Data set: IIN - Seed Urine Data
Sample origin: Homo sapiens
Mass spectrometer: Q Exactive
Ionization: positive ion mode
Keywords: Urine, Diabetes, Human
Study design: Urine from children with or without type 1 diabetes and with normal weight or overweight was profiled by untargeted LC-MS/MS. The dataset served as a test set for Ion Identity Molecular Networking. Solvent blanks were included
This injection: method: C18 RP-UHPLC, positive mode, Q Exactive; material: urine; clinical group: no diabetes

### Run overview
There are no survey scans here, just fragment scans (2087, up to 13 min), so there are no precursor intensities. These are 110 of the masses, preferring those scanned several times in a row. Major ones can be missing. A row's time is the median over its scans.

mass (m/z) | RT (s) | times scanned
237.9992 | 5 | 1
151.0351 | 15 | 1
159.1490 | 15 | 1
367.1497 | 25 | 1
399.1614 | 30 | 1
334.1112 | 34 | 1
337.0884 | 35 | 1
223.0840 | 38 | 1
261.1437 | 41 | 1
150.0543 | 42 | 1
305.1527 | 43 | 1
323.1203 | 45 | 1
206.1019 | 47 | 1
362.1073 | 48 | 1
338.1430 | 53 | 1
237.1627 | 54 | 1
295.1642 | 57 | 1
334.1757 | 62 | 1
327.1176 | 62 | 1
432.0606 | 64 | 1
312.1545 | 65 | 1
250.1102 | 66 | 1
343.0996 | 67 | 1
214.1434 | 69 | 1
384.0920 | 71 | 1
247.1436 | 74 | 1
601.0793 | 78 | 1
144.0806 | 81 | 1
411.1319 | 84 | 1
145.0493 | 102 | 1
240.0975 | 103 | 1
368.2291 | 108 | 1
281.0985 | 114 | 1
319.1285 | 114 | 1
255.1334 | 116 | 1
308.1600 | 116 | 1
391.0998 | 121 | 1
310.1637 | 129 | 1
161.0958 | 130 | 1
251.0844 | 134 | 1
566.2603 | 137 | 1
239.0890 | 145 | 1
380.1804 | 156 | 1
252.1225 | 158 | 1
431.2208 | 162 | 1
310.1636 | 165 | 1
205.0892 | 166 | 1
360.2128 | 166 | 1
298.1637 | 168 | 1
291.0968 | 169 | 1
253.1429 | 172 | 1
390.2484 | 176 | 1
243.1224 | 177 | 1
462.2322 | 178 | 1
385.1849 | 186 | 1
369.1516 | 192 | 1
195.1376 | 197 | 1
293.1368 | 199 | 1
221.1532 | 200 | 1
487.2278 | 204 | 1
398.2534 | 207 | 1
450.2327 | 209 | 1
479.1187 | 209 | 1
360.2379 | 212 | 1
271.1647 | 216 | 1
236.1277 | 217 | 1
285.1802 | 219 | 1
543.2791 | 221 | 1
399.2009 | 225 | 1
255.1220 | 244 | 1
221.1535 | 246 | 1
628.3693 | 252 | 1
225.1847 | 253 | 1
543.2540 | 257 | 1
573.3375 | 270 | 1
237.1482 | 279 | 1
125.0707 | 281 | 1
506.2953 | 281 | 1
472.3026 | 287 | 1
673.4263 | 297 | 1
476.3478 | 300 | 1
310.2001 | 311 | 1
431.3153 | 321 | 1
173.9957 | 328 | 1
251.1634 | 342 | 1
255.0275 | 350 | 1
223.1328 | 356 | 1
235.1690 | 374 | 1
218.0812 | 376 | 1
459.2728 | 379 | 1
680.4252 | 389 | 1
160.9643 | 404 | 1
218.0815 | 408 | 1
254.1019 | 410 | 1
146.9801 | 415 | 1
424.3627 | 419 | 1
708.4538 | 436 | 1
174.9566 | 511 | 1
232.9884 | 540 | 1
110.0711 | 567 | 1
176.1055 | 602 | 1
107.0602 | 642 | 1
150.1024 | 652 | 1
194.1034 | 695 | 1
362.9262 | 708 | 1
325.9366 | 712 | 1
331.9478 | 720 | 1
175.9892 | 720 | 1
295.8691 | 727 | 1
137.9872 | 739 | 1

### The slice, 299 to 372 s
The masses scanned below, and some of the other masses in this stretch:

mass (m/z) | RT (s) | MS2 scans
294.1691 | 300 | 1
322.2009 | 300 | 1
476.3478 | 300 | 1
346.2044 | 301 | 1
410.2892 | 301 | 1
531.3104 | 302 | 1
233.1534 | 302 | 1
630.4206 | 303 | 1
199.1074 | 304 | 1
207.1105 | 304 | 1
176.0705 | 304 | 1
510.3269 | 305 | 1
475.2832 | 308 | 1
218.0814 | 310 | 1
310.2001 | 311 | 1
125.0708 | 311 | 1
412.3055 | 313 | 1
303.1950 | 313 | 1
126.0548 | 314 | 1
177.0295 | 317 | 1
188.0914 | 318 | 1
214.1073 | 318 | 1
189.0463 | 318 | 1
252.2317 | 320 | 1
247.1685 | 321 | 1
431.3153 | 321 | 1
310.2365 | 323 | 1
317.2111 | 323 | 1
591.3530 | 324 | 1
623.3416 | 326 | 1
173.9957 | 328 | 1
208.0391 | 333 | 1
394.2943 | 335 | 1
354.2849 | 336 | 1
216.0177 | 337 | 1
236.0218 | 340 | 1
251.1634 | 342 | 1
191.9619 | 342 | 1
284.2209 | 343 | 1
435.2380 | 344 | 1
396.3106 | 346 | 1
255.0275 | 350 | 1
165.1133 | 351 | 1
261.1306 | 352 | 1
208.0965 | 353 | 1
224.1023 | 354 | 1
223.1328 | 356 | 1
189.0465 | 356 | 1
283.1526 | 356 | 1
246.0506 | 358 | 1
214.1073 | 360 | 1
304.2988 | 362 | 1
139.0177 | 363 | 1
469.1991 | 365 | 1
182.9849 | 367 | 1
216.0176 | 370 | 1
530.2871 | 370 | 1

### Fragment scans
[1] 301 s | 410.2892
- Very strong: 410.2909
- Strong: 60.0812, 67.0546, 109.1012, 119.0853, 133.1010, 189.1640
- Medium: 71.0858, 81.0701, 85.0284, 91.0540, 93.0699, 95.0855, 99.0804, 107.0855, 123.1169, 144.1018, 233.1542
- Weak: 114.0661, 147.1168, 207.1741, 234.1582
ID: Fragments: 109.1012 C8H13+, 67.0546 C5H7+. Ion C23H40NO5+, likely [M+H]+ of C23H39NO5; structure open. Confidence 0.81.

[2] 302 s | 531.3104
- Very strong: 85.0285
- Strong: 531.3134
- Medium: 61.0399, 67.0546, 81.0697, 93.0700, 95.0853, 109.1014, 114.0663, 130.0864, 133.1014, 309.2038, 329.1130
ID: Fragments with one fitting formula: 133.1014 C10H13+, 109.1014 C8H13+, 93.0700 C7H9+, 85.0285 C4H5O2+, 67.0546 C5H7+. Formula: undetermined. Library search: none.

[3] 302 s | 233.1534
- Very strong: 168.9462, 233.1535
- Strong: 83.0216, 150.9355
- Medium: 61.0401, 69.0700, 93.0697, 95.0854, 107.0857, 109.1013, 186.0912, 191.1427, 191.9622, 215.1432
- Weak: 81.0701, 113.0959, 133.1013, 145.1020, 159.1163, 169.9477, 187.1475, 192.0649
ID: Neutral losses: H2O to 215.1432. Assigned ions: 215.1432 C15H19O+, 191.1427 C13H19O+, 109.1013 C8H13+, 107.0857 C8H11+, 95.0854 C7H11+, 69.0700 C5H9+. Composition C15H21O2+; not identified further. Some main peaks are unassigned, so the spectrum may be mixed.

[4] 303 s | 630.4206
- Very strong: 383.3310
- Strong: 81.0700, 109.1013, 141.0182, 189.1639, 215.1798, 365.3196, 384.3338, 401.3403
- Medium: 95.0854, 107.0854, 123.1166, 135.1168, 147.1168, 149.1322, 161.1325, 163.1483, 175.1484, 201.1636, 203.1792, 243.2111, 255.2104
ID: Assigned product ions: 401.3403 C27H45O2+, 141.0182 C6H5O4+, 81.0700 C6H9+. Ion C33H60NO10+, likely [M+NH4]+ of C33H56O10; structure open. Confidence 0.97. Class: Steroids and steroid derivatives.

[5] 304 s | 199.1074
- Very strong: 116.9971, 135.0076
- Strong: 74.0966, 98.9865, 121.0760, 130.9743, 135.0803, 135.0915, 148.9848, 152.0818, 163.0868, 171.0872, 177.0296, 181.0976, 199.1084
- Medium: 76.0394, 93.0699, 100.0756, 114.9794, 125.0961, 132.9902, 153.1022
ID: Neutral losses: H2O to 181.0976, 2 H2O to 163.0868, CH2O2 to 153.1022, CH2O2 + H2O to 135.0915. Ion formula probably C9H15N2O3+. A better scan would help confirm this. Some main peaks are unassigned, so the spectrum may be mixed.

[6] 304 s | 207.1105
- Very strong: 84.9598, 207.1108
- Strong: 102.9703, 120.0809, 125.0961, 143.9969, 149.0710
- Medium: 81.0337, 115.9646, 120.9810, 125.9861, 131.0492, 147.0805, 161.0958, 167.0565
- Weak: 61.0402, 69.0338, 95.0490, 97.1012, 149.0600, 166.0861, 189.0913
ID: Fragments with one fitting formula: 125.0961 C8H13O+, 81.0337 C5H5O+. Formula: undetermined. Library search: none.

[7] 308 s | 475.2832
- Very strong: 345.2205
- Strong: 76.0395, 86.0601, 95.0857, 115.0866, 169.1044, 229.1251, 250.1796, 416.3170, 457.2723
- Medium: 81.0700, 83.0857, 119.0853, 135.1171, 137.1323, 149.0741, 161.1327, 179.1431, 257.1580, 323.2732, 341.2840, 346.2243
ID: Assigned product ions: 457.2723 C23H41N2O5S+, 345.2205 C17H33N2O3S+. Ion C23H43N2O6S+, likely [M+H]+ of C23H42N2O6S; structure open. Confidence 0.83.

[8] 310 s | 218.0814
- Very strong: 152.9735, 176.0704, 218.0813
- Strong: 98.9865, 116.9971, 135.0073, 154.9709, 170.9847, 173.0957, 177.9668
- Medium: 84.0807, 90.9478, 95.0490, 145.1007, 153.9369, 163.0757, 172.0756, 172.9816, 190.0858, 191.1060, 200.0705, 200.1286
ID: Neutral losses: C2H2O to 176.0704, CH2O2 to 172.0756. Composition C12H12NO3+; not identified further. A better scan would help confirm this.

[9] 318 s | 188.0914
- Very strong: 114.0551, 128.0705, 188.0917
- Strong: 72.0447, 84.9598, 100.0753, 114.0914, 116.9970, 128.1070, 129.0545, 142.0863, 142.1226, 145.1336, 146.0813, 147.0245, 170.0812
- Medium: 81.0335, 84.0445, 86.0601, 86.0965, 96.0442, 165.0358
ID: Assigned ions: 170.0812 C8H12NO3+, 146.0813 C6H12NO3+, 142.0863 C7H12NO2+, 128.0705 C6H10NO2+, 114.0551 C5H8NO2+, 100.0753 C5H10NO+. Ion C8H14NO4+, likely [M+H]+ of C8H13NO4; structure open. Confidence 0.79.

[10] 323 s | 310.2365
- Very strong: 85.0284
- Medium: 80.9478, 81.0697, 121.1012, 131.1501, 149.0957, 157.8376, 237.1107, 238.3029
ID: Peaks explained: 149.0957 C10H13O+, 121.1012 C9H13+, 85.0284 C4H5O2+, 81.0697 C6H9+. Ion formula probably C18H32NO3+. Confidence 0.86.

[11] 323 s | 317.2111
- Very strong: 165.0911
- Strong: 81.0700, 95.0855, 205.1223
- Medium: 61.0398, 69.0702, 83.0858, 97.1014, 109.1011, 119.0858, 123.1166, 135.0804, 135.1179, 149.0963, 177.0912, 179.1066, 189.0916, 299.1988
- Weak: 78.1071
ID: Assigned ions: 205.1223 C13H17O2+, 165.0911 C10H13O2+, 95.0855 C7H11+, 81.0700 C6H9+. Composition C20H29O3+; not identified further. Confidence 1.00.

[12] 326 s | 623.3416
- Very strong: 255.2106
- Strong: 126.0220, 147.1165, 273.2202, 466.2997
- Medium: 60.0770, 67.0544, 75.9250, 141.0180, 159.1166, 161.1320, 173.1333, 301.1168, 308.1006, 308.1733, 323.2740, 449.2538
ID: Assigned ions: 273.2202 C19H29O+, 255.2106 C19H27+. Ion C33H51O11+, likely [M+H]+ of C33H50O11; structure open. Confidence 0.80.

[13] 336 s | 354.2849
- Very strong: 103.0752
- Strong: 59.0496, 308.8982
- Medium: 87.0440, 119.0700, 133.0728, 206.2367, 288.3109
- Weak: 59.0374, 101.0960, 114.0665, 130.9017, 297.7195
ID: Peaks explained: 119.0700 C5H11O3+, 103.0752 C5H11O2+, 87.0440 C4H7O2+, 59.0496 C3H7O+. Ion C17H40NO6+, likely [M+NH4]+ of C17H36O6; structure open. Confidence 0.90.
Ranked candidates for C17H36O6 [M+NH4]+: 0.31 CCCCOCCOCCOCOCCOCCOCCCC; 0.69 not listed

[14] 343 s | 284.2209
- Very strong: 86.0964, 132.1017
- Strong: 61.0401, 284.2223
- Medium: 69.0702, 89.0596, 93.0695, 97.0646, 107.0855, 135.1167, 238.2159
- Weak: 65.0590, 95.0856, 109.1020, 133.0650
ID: Fragments: 132.1017 C6H14NO2+, 86.0964 C5H12N+. Ion C16H30NO3+, likely [M+H]+ of C16H29NO3; structure open. Confidence 0.72. Class: Carboxylic acids and derivatives.

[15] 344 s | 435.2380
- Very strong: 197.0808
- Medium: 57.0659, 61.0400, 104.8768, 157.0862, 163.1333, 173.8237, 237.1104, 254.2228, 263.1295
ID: Fragments with one fitting formula: 163.1333 C8H19O3+, 157.0862 C8H13O3+. Formula: undetermined. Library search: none.

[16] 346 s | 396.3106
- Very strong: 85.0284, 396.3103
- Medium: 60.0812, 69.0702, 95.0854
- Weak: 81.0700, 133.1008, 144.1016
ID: Assigned ions: 95.0854 C7H11+, 85.0284 C4H5O2+, 69.0702 C5H9+, 60.0812 C3H10N+. Composition C23H42NO4+; not identified further. Confidence 1.00. Class: Fatty Acyls.

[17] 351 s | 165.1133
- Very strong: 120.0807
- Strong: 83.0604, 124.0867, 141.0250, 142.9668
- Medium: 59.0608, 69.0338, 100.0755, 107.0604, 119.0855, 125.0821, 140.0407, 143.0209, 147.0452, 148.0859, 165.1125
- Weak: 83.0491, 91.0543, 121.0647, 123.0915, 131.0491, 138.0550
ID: Ion C8H13N4+, likely [M+H]+ of C8H12N4; structure open.

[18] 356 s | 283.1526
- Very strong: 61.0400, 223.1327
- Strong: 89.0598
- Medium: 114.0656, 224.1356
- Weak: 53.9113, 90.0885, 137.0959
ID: Neutral losses: C2H4O2 to 223.1327. Fragments with one fitting formula: 114.0656 C4H8N3O+, 89.0598 C4H9O2+. Formula: undetermined. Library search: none.

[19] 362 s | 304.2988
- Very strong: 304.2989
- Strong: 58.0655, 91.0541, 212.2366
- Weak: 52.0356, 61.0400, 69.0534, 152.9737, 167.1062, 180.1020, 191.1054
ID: Assigned product ions: 212.2366 C14H30N+, 91.0541 C7H7+. Benzododecinium, CCCCCCCCCCCC[N+](C)(C)Cc1ccccc1 or a close isomer (C21H38N, [M]+). Confidence 0.97. Class: Benzene and substituted derivatives.

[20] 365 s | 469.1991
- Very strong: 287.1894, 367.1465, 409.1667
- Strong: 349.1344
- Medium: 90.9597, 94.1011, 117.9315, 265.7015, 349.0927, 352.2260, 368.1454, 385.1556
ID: Fragments: 409.1667 C24H26ClN2O2+, 367.1465 C23H24ClO2+, 349.1344 C23H22ClO+. Ion formula probably C25H30ClN4O3+. Confidence 0.51.

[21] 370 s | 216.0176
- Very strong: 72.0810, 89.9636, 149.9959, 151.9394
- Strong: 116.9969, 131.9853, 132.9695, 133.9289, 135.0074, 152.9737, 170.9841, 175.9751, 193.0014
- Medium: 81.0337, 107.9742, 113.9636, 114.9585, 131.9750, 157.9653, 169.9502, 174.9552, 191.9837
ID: Likely inorganic or metal-containing ion. Confidence 0.80.

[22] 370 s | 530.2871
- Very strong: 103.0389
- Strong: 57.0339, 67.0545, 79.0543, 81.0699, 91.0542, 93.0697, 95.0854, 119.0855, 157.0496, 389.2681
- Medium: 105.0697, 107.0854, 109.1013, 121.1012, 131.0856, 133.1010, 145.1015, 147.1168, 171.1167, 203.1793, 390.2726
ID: Composition C26H45NO8P+; not identified further. Confidence 0.92.

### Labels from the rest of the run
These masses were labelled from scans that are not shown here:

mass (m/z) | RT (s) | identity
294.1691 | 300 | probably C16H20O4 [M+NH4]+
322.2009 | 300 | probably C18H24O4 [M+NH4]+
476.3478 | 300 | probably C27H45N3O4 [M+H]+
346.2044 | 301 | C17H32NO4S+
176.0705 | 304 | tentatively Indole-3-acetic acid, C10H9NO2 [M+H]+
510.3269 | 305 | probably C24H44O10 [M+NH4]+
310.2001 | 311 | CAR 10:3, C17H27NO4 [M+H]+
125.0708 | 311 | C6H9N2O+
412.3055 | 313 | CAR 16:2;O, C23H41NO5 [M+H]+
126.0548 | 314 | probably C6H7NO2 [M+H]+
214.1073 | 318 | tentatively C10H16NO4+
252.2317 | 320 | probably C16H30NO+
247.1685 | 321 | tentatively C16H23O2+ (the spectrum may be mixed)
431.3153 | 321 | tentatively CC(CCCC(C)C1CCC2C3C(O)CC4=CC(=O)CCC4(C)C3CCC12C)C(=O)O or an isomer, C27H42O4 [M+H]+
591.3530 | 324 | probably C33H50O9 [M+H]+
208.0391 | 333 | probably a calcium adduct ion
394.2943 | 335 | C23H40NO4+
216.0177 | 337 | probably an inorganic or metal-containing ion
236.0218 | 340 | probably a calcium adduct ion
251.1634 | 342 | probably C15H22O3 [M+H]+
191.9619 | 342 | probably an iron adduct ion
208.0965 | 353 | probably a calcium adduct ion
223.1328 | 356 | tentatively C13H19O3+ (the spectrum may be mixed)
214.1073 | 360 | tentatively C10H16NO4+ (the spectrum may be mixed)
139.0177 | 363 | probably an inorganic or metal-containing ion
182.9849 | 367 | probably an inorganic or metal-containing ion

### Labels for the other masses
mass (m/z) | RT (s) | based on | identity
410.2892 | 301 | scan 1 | probably C23H39NO5 [M+H]+
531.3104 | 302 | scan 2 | unknown
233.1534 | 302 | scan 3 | probably C15H21O2+ (the spectrum may be mixed)
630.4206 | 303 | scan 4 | probably C33H56O10 [M+NH4]+
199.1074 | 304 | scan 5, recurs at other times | tentatively C9H15N2O3+ (the spectrum may be mixed) (perhaps background, or a peak's tail)
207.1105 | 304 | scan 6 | unknown
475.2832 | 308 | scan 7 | probably C23H42N2O6S [M+H]+
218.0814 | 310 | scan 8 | probably C12H12NO3+
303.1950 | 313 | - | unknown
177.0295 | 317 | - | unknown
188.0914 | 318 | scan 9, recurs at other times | probably C8H13NO4 [M+H]+ (perhaps background, or a peak's tail)
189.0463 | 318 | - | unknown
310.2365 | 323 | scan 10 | tentatively C18H32NO3+
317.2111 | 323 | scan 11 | C20H29O3+
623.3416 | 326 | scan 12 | probably C33H50O11 [M+H]+
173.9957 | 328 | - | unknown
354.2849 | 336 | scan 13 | probably C17H36O6 [M+NH4]+
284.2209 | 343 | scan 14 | probably C16H29NO3 [M+H]+
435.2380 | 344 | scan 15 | unknown
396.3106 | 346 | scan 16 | C23H42NO4+
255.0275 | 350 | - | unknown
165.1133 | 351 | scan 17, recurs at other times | probably C8H12N4 [M+H]+ (perhaps background, or a peak's tail)
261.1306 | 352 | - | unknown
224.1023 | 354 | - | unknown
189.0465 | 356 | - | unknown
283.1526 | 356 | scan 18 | unknown
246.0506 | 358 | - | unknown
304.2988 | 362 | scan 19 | Benzododecinium or an isomer, C21H38N [M]+, usually a lab contaminant
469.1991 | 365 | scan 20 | tentatively C25H30ClN4O3+
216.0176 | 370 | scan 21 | probably an inorganic or metal-containing ion
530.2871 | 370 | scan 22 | C26H45NO8P+